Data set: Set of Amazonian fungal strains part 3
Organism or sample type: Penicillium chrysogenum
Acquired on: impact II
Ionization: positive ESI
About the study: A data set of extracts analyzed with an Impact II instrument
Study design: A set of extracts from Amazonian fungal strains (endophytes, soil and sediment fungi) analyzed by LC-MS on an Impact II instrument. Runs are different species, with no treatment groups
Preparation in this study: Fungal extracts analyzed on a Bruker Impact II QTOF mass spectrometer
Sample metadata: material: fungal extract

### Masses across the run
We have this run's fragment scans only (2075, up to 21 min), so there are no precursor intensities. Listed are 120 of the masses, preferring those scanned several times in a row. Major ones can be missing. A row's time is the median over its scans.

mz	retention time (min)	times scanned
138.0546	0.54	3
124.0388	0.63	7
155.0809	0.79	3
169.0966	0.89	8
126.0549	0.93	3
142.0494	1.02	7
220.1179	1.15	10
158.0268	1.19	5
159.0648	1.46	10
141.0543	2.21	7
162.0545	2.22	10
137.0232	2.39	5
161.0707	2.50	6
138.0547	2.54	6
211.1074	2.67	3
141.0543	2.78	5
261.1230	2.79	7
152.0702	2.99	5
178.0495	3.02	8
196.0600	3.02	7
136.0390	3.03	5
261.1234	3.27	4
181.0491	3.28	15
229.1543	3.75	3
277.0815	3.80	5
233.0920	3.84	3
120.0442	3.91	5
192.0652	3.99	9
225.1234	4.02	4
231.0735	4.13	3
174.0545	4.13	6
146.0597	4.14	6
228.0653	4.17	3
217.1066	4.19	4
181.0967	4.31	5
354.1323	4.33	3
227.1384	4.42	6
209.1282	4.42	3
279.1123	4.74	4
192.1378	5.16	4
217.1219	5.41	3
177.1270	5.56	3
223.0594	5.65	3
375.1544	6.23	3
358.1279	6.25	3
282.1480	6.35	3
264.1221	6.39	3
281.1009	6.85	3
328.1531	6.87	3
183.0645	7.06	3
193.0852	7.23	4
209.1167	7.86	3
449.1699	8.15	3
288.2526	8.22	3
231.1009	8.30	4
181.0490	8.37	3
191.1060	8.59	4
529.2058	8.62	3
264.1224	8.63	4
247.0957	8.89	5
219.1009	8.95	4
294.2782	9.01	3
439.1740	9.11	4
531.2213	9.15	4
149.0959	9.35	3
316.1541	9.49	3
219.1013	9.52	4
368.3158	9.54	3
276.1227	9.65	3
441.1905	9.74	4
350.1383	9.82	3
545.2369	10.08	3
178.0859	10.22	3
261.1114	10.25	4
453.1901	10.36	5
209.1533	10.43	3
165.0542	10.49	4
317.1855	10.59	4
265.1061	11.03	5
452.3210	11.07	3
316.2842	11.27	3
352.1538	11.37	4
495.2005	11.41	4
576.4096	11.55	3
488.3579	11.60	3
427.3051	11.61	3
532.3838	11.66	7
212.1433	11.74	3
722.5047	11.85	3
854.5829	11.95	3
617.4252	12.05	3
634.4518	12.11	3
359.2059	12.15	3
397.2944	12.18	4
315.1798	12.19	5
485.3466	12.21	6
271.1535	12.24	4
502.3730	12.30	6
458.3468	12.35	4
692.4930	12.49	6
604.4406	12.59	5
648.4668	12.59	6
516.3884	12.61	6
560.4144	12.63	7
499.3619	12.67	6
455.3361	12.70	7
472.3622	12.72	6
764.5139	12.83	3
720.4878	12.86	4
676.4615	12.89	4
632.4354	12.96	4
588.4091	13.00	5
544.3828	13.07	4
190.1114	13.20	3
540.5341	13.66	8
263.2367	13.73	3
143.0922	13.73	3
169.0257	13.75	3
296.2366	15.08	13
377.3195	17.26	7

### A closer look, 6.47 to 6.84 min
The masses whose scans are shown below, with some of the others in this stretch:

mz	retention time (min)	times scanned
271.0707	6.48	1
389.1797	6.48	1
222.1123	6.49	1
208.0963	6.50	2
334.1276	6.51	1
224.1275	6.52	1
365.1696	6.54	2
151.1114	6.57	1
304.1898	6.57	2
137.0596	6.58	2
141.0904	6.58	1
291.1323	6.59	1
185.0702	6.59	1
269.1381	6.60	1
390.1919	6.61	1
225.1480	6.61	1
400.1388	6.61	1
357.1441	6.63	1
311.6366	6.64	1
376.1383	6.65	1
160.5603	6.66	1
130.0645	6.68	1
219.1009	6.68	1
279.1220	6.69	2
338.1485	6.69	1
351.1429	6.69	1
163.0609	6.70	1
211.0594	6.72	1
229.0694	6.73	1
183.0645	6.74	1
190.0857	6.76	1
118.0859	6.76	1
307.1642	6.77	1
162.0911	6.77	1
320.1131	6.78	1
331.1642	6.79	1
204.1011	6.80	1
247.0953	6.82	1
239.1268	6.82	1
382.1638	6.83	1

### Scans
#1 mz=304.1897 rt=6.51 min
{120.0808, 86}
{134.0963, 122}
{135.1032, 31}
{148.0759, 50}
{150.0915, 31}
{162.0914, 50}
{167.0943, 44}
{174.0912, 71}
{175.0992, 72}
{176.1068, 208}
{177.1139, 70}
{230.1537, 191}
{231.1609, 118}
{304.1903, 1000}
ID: The ion is C18H26NO3+. Confidence 0.97.
Peak assignments:
- m/z 304.1903 C18H26NO3+ precursor
- m/z 231.1609 C15H21NO+•
- m/z 230.1537 C15H20NO+ (C3H6O2 lost)
- m/z 176.1068 C11H14NO+
- m/z 175.0992 C11H13NO+•
- m/z 174.0912 C11H12NO+
- m/z 167.0943 C9H13NO2+•
- m/z 162.0914 C10H12NO+
- m/z 150.0915 C9H12NO+
- m/z 148.0759 C9H10NO+
- m/z 134.0963 C9H12N+
- m/z 120.0808 C8H10N+

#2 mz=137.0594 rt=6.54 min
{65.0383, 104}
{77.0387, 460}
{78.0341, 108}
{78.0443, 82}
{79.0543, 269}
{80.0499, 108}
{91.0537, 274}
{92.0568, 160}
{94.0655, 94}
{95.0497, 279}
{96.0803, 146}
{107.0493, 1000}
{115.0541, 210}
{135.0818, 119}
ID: C8H9O2+; most likely C8H8O2 as [M+H]+. No structure assigned. Confidence 0.82.
Peak assignments:
- m/z 107.0493 C7H7O+ (CH2O lost)
- m/z 95.0497 C6H7O+ (C2H2O lost)
- m/z 91.0537 C7H7+ (CH2O2 lost)
- m/z 79.0543 C6H7+ (C2H2O2 lost)
- m/z 77.0387 C6H5+ (C2H4O2 lost)
- m/z 65.0383 C5H5+ (C3H4O2 lost)
Candidates for C8H8O2 [M+H]+, with the chance of each:
- Benzyl formate, O=COCc1ccccc1 0.13
- 3-(5-Methyl-2-furyl)prop-2-enal, Cc1ccc(C=CC=O)o1 0.06
- none of these 0.81

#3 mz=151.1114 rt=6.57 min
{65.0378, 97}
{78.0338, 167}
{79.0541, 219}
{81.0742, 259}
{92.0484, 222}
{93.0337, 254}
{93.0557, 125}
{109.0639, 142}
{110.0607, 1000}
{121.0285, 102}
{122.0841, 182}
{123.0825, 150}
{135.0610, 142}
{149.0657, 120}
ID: Best ion formula, uncertain: C10H15O+. Much of the strong signal is not assigned to this ion.

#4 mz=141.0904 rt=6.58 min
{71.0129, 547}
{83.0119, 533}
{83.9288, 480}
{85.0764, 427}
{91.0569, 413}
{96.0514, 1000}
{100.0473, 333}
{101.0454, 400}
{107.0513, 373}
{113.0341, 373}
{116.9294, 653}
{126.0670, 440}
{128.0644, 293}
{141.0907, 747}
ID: Best ion formula, uncertain: C8H13O2+. Much of the strong signal is not assigned to this ion.

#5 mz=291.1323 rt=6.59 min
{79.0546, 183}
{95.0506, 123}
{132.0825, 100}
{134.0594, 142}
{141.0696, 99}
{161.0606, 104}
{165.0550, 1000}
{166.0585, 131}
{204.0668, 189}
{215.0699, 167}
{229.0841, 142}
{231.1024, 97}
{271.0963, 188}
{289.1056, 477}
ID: C15H19N2O4+; most likely C15H18N2O4 as [M+H]+. No structure assigned. Confidence 0.83. Likely class: Benzene and substituted derivatives.
Peak assignments:
- m/z 231.1024 C14H15O3+ (CH4N2O lost)
- m/z 215.0699 C13H11O3+ (C2H8N2O lost)
- m/z 204.0668 C11H10NO3+ (C4H9NO lost)
- m/z 165.0550 C9H9O3+
- m/z 161.0606 C10H9O2+
- m/z 141.0696 C11H9+
- m/z 134.0594 C8H8NO+
- m/z 79.0546 C6H7+

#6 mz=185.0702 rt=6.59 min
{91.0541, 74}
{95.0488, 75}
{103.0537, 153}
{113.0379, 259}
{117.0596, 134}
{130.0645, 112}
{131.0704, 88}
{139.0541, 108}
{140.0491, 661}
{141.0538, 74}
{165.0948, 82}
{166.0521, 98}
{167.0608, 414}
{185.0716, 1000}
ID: C11H9N2O+; most likely C11H8N2O as [M+H]+. No structure assigned. Confidence 0.93.
Peak assignments:
- m/z 185.0716 C11H9N2O+ precursor
- m/z 167.0608 C11H7N2+ (H2O lost)
- m/z 166.0521 C11H6N2+•
- m/z 140.0491 C10H6N+ (CH3NO lost)
- m/z 130.0645 C9H8N+ (C2HNO lost)
- m/z 113.0379 C9H5+ (C2H4N2O lost)
- m/z 103.0537 C8H7+ (C3H2N2O lost)
- m/z 91.0541 C7H7+ (C4H2N2O lost)

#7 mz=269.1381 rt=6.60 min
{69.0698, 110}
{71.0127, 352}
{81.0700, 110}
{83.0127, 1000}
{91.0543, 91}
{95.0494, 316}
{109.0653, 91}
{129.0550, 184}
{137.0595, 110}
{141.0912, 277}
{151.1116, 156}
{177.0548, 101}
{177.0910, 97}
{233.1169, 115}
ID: The ion is C14H21O5+. Confidence 1.00.
Peak assignments:
- m/z 233.1169 C14H17O3+ (2 H2O lost)
- m/z 177.0910 C11H13O2+ (C3H8O3 lost)
- m/z 151.1116 C10H15O+
- m/z 141.0912 C8H13O2+
- m/z 137.0595 C8H9O2+
- m/z 129.0550 C6H9O3+
- m/z 109.0653 C7H9O+
- m/z 95.0494 C6H7O+
- m/z 91.0543 C7H7+
- m/z 83.0127 C4H3O2+
- m/z 81.0700 C6H9+
- m/z 71.0127 C3H3O2+
- m/z 69.0698 C5H9+

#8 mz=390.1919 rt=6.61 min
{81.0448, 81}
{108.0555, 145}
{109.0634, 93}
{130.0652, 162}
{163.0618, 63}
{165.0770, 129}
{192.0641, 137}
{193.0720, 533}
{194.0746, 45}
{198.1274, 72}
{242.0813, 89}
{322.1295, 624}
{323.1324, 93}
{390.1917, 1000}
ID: Likely Roquefortine C, C=CC(C)(C)C12CC3C(O)=NC(=Cc4cnc[nH]4)C(=O)N3C1Nc1ccccc12 (C22H23N5O2, [M+H]+). Confidence 0.84. Likely class: Indoles and derivatives.
Peak assignments:
- m/z 390.1917 C22H24N5O2+ precursor
- m/z 322.1295 C17H16N5O2+ (C5H8 lost)
- m/z 242.0813 C12H10N4O2+•
- m/z 198.1274 C14H16N+
- m/z 193.0720 C8H9N4O2+
- m/z 192.0641 C8H8N4O2+•
- m/z 165.0770 C7H9N4O+
- m/z 163.0618 C7H7N4O+
- m/z 130.0652 C9H8N+
- m/z 109.0634 C5H7N3+•
- m/z 108.0555 C5H6N3+
- m/z 81.0448 C4H5N2+
Candidates for C22H23N5O2 [M+H]+, with the chance of each:
- Roquefortine C, C=CC(C)(C)C12CC3C(O)=NC(=Cc4cnc[nH]4)C(=O)N3C1Nc1ccccc12 0.84
- none of these 0.16

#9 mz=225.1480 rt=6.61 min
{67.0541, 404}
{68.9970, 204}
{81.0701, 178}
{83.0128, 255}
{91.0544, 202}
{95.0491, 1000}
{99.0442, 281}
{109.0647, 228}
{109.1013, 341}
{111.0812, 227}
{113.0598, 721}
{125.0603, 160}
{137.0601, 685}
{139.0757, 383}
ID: Level 4: C13H21O3+.
Peak assignments:
- m/z 139.0757 C8H11O2+ (C5H10O lost)
- m/z 137.0601 C8H9O2+ (C5H12O lost)
- m/z 125.0603 C7H9O2+
- m/z 113.0598 C6H9O2+
- m/z 111.0812 C7H11O+
- m/z 109.1013 C8H13+
- m/z 109.0647 C7H9O+
- m/z 99.0442 C5H7O2+
- m/z 95.0491 C6H7O+
- m/z 91.0544 C7H7+
- m/z 83.0128 C4H3O2+
- m/z 81.0701 C6H9+
- m/z 68.9970 C3HO2+
- m/z 67.0541 C5H7+

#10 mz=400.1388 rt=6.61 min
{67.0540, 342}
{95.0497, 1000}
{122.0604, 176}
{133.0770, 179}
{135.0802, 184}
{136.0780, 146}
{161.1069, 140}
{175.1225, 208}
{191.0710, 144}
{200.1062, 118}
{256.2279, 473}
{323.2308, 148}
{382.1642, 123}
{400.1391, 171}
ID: Low-mass fragments fit 161.1069 C10H13N2+, 122.0604 C7H8NO+, 95.0497 C6H7O+, 67.0540 C5H7+.

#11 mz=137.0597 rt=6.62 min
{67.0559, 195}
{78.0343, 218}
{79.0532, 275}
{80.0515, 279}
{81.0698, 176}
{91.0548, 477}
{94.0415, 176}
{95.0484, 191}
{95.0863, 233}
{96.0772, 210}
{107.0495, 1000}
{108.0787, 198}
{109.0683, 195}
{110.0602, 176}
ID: C8H9O2+; most likely C8H8O2 as [M+H]+. No structure assigned.

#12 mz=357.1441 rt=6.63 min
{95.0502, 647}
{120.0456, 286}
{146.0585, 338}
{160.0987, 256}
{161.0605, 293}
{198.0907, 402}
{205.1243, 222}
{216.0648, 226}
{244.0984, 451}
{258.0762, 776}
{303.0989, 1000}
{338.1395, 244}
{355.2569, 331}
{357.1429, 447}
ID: Unassigned.

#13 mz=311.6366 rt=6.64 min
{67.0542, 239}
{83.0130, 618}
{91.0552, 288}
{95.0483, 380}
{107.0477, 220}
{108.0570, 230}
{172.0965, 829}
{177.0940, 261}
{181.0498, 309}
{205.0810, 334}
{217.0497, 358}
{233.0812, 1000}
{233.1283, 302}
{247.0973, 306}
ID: Low-mass fragments fit 91.0552 C7H7+, 83.0130 C4H3O2+, 67.0542 C5H7+. Commonly read as 91.0552 (benzyl or tropylium), though other structures fit.

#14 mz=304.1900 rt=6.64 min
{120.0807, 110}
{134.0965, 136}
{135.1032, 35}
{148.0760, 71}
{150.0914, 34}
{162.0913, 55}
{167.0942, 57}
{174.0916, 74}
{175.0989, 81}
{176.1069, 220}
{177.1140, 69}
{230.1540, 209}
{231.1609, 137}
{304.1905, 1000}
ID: The ion is C18H26NO3+. Confidence 0.97.
Peak assignments:
- m/z 304.1905 C18H26NO3+ precursor
- m/z 231.1609 C15H21NO+•
- m/z 230.1540 C15H20NO+ (C3H6O2 lost)
- m/z 176.1069 C11H14NO+
- m/z 175.0989 C11H13NO+•
- m/z 174.0916 C11H12NO+
- m/z 167.0942 C9H13NO2+•
- m/z 162.0913 C10H12NO+
- m/z 150.0914 C9H12NO+
- m/z 148.0760 C9H10NO+
- m/z 134.0965 C9H12N+
- m/z 120.0807 C8H10N+

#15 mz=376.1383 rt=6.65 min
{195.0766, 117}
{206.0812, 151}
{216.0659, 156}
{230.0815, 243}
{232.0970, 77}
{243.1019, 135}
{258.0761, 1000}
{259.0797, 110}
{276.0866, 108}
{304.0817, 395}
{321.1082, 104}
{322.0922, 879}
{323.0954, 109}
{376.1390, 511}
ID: C19H22NO7+; most likely C19H21NO7 as [M+H]+. No structure assigned. Confidence 0.92.
Peak assignments:
- m/z 376.1390 C19H22NO7+ precursor
- m/z 322.0922 C15H16NO7+ (C4H6 lost)
- m/z 304.0817 C15H14NO6+ (C4H8O lost)
- m/z 276.0866 C14H14NO5+
- m/z 258.0761 C14H12NO4+
- m/z 243.1019 C15H15O3+
- m/z 232.0970 C13H14NO3+
- m/z 230.0815 C13H12NO3+
- m/z 216.0659 C12H10NO3+
- m/z 206.0812 C11H12NO3+

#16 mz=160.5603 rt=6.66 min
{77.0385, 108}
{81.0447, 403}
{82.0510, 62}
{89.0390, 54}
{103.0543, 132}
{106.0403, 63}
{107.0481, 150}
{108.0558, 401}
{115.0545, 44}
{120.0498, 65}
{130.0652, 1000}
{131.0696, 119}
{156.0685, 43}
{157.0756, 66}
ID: Not annotated.

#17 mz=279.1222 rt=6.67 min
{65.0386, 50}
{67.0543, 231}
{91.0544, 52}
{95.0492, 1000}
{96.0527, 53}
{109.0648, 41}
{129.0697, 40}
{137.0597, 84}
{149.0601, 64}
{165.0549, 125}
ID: C15H19O5+; most likely C15H18O5 as [M+H]+. No structure assigned. Confidence 0.95.
Peak assignments:
- m/z 165.0549 C9H9O3+
- m/z 149.0601 C9H9O2+
- m/z 137.0597 C8H9O2+
- m/z 109.0648 C7H9O+
- m/z 95.0492 C6H7O+
- m/z 91.0544 C7H7+
- m/z 67.0543 C5H7+
- m/z 65.0386 C5H5+

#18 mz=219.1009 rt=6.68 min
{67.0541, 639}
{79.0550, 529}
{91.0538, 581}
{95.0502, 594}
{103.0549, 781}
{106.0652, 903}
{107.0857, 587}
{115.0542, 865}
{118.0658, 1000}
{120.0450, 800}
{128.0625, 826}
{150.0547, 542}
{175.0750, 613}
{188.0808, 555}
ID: Best ion formula, uncertain: C13H15O3+. Much of the strong signal is not assigned to this ion.

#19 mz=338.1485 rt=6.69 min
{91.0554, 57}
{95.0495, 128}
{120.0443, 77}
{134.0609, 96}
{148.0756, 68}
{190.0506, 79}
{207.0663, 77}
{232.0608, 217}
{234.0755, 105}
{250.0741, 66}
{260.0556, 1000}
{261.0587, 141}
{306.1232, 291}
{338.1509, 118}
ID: Neutral losses: CH4O to 306.1232. Low-mass fragments fit 95.0495 C6H7O+.

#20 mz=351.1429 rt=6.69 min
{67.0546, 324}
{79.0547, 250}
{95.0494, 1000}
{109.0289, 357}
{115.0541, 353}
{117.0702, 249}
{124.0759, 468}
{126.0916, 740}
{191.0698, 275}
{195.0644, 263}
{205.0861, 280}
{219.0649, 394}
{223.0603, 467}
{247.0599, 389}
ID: Best ion formula, uncertain: C18H23O7+. Confidence 0.60.
Peak assignments:
- m/z 247.0599 C13H11O5+
- m/z 223.0603 C11H11O5+
- m/z 219.0649 C12H11O4+
- m/z 205.0861 C12H13O3+
- m/z 195.0644 C10H11O4+
- m/z 191.0698 C11H11O3+
- m/z 117.0702 C9H9+
- m/z 115.0541 C9H7+
- m/z 109.0289 C6H5O2+
- m/z 95.0494 C6H7O+
- m/z 79.0547 C6H7+
- m/z 67.0546 C5H7+

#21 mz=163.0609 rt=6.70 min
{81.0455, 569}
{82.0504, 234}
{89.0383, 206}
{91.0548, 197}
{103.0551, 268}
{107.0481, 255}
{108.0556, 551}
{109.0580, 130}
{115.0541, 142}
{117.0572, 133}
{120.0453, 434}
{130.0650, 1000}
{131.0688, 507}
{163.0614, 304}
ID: Best ion formula, uncertain: C7H7N4O+.

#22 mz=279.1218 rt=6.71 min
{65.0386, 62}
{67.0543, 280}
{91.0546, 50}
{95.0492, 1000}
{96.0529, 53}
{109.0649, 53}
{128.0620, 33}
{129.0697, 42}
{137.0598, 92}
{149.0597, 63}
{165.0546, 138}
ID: C15H19O5+; most likely C15H18O5 as [M+H]+. No structure assigned. Confidence 0.95.
Peak assignments:
- m/z 165.0546 C9H9O3+
- m/z 149.0597 C9H9O2+
- m/z 137.0598 C8H9O2+
- m/z 129.0697 C10H9+
- m/z 109.0649 C7H9O+
- m/z 95.0492 C6H7O+
- m/z 91.0546 C7H7+
- m/z 67.0543 C5H7+
- m/z 65.0386 C5H5+

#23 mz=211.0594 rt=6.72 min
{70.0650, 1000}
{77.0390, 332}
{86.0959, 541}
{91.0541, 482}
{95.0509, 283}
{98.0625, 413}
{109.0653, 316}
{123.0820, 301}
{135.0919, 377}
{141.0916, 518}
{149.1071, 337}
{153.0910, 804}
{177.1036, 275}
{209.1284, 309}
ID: Low-mass fragments fit 109.0653 C7H9O+, 91.0541 C7H7+, 77.0390 C6H5+. Commonly read as 91.0541 (benzyl or tropylium), though other structures fit.

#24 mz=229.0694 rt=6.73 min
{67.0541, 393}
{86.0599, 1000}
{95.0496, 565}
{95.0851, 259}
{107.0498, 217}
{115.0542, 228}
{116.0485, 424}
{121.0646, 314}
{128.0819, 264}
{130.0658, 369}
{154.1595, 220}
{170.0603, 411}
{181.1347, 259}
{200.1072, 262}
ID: Low-mass fragments fit 115.0542 C9H7+, 107.0498 C7H7O+, 95.0851 C7H11+, 95.0496 C6H7O+, 86.0599 C4H8NO+, 67.0541 C5H7+.

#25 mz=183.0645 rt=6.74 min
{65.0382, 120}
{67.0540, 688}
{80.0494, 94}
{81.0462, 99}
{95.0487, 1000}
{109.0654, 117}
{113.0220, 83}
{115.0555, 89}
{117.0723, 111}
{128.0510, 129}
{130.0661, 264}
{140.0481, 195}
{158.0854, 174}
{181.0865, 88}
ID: The ion is C9H11O4+. Confidence 1.00.
Peak assignments:
- m/z 109.0654 C7H9O+ (C2H2O3 lost)
- m/z 95.0487 C6H7O+ (C3H4O3 lost)
- m/z 67.0540 C5H7+
- m/z 65.0382 C5H5+

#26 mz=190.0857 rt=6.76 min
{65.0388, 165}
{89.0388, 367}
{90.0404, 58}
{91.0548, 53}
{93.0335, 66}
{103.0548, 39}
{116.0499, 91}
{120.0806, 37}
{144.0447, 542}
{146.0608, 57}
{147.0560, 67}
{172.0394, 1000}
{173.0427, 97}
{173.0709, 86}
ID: C11H12NO2+; most likely C11H11NO2 as [M+H]+. No structure assigned. Confidence 0.84.
Peak assignments:
- m/z 146.0608 C9H8NO+ (C2H4O lost)
- m/z 144.0447 C9H6NO+ (C2H6O lost)
- m/z 116.0499 C8H6N+ (C3H6O2 lost)
- m/z 93.0335 C6H5O+ (C5H7NO lost)
- m/z 91.0548 C7H7+ (C4H5NO2 lost)
- m/z 89.0388 C7H5+
- m/z 65.0388 C5H5+
Candidates for C11H11NO2 [M+H]+, with the chance of each:
- Ethyl indole-2-carboxylate, CCOC(=O)c1cc2ccccc2[nH]1 0.38
- 1-ethyl-2-hydroxyquinolin-4-one, CCn1c(O)cc(=O)c2ccccc21 0.07
- none of these 0.55

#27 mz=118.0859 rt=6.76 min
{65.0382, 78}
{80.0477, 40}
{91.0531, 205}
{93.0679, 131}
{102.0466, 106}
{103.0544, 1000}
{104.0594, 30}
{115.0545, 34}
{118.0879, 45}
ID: The ion is C5H12NO2+. Much of the strong signal is not assigned to this ion.

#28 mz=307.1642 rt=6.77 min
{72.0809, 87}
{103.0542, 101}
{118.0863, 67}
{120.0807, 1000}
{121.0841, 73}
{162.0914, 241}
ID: C16H23N2O4+; most likely C16H22N2O4 as [M+H]+. No structure assigned. Confidence 0.98. Likely class: Carboxylic acids and derivatives.
Peak assignments:
- m/z 162.0914 C10H12NO+
- m/z 120.0807 C8H10N+
- m/z 118.0863 C5H12NO2+
- m/z 103.0542 C8H7+
- m/z 72.0809 C4H10N+

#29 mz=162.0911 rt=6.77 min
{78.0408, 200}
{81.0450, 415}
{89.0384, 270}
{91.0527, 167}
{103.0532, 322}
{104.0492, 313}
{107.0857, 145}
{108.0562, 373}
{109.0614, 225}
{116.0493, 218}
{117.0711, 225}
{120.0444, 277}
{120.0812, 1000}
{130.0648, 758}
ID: C10H12NO+; most likely C10H11NO as [M+H]+. No structure assigned. Confidence 0.82.
Peak assignments:
- m/z 130.0648 C9H8N+ (CH4O lost)
- m/z 120.0812 C8H10N+ (C2H2O lost)
- m/z 120.0444 C7H6NO+ (C3H6 lost)
- m/z 116.0493 C8H6N+ (C2H6O lost)
- m/z 108.0562 C7H8O+•
- m/z 107.0857 C8H11+ (C2HNO lost)
- m/z 104.0492 C7H6N+ (C3H6O lost)
- m/z 89.0384 C7H5+ (C3H7NO lost)
Candidates for C10H11NO [M+H]+, with the chance of each:
- Streptazone C, CC=C1C=CC2=C1C(=O)CCN2 0.09
- 2,8-dimethyl-4H-3,1-benzoxazine, CC1=Nc2c(C)cccc2CO1 0.06
- 2,5-dimethyl-4H-3,1-benzoxazine, CC1=Nc2cccc(C)c2CO1 0.04
- none of these 0.81

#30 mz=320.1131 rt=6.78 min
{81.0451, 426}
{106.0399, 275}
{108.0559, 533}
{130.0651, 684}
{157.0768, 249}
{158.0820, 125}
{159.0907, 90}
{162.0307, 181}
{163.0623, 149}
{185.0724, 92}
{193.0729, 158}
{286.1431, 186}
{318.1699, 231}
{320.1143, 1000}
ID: C17H14N5O2+; most likely C17H13N5O2 as [M+H]+. No structure assigned. Confidence 0.81.
Peak assignments:
- m/z 320.1143 C17H14N5O2+ precursor
- m/z 193.0729 C8H9N4O2+
- m/z 163.0623 C7H7N4O+
- m/z 162.0307 C7H4N3O2+
- m/z 157.0768 C10H9N2+
- m/z 130.0651 C9H8N+
- m/z 108.0559 C5H6N3+
- m/z 106.0399 C5H4N3+
- m/z 81.0451 C4H5N2+

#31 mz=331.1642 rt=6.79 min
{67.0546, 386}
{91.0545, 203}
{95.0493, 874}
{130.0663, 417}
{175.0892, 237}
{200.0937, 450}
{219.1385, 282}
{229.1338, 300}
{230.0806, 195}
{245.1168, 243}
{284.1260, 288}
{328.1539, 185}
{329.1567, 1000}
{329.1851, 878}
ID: Best ion formula, uncertain: C18H23N2O4+. The call may need more than this one scan. Confidence 0.65.
Peak assignments:
- m/z 245.1168 C15H17O3+ (C3H6N2O lost)
- m/z 230.0806 C13H12NO3+
- m/z 229.1338 C14H17N2O+
- m/z 219.1385 C14H19O2+
- m/z 200.0937 C12H12N2O+•
- m/z 95.0493 C6H7O+
- m/z 91.0545 C7H7+
- m/z 67.0546 C5H7+

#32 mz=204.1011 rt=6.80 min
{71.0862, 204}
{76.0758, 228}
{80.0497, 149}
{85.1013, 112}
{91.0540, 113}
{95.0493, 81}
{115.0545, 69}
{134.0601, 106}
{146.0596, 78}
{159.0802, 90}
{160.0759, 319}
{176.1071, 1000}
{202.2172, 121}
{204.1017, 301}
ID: The ion is C12H14NO2+. Confidence 0.95.
Peak assignments:
- m/z 204.1017 C12H14NO2+ precursor
- m/z 176.1071 C11H14NO+ (CO lost)
- m/z 160.0759 C10H10NO+ (C2H4O lost)
- m/z 159.0802 C11H11O+ (CH3NO lost)
- m/z 146.0596 C9H8NO+ (C3H6O lost)
- m/z 134.0601 C8H8NO+ (C4H6O lost)
- m/z 115.0545 C9H7+ (C3H7NO2 lost)
- m/z 95.0493 C6H7O+
- m/z 91.0540 C7H7+
- m/z 80.0497 C5H6N+

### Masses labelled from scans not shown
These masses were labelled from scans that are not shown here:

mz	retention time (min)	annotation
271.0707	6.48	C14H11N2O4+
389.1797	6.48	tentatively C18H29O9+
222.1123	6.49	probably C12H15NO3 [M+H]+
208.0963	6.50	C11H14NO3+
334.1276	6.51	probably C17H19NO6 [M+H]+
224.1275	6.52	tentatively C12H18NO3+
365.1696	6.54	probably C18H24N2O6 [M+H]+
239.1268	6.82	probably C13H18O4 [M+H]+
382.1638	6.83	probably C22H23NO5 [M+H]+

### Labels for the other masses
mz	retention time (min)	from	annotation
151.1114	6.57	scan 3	tentatively C10H15O+ (the spectrum may be mixed)
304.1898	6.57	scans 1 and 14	C18H26NO3+
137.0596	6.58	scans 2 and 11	probably C8H8O2 [M+H]+
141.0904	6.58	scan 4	tentatively C8H13O2+ (the spectrum may be mixed)
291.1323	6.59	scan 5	probably C15H18N2O4 [M+H]+
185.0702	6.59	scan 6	probably C11H8N2O [M+H]+
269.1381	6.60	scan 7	C14H21O5+
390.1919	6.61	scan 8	likely Roquefortine C, C22H23N5O2 [M+H]+
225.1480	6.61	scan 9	C13H21O3+
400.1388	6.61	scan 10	unlabelled
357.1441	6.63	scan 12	unlabelled
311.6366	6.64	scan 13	unlabelled
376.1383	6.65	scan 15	probably C19H21NO7 [M+H]+
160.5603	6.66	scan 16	unlabelled
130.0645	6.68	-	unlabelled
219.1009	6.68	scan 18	tentatively C13H15O3+ (the spectrum may be mixed)
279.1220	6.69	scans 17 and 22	probably C15H18O5 [M+H]+
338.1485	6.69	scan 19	unlabelled
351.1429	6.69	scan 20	tentatively C18H23O7+
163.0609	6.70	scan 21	tentatively C7H7N4O+
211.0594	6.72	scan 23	unlabelled
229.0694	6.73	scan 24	unlabelled
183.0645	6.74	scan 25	C9H11O4+
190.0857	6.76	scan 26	probably C11H11NO2 [M+H]+
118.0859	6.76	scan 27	probably C5H12NO2+ (the spectrum may be mixed)
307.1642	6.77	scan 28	probably C16H22N2O4 [M+H]+
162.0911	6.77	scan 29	probably C10H11NO [M+H]+
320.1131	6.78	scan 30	probably C17H13N5O2 [M+H]+
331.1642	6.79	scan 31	tentatively C18H23N2O4+
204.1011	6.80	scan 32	C12H14NO2+
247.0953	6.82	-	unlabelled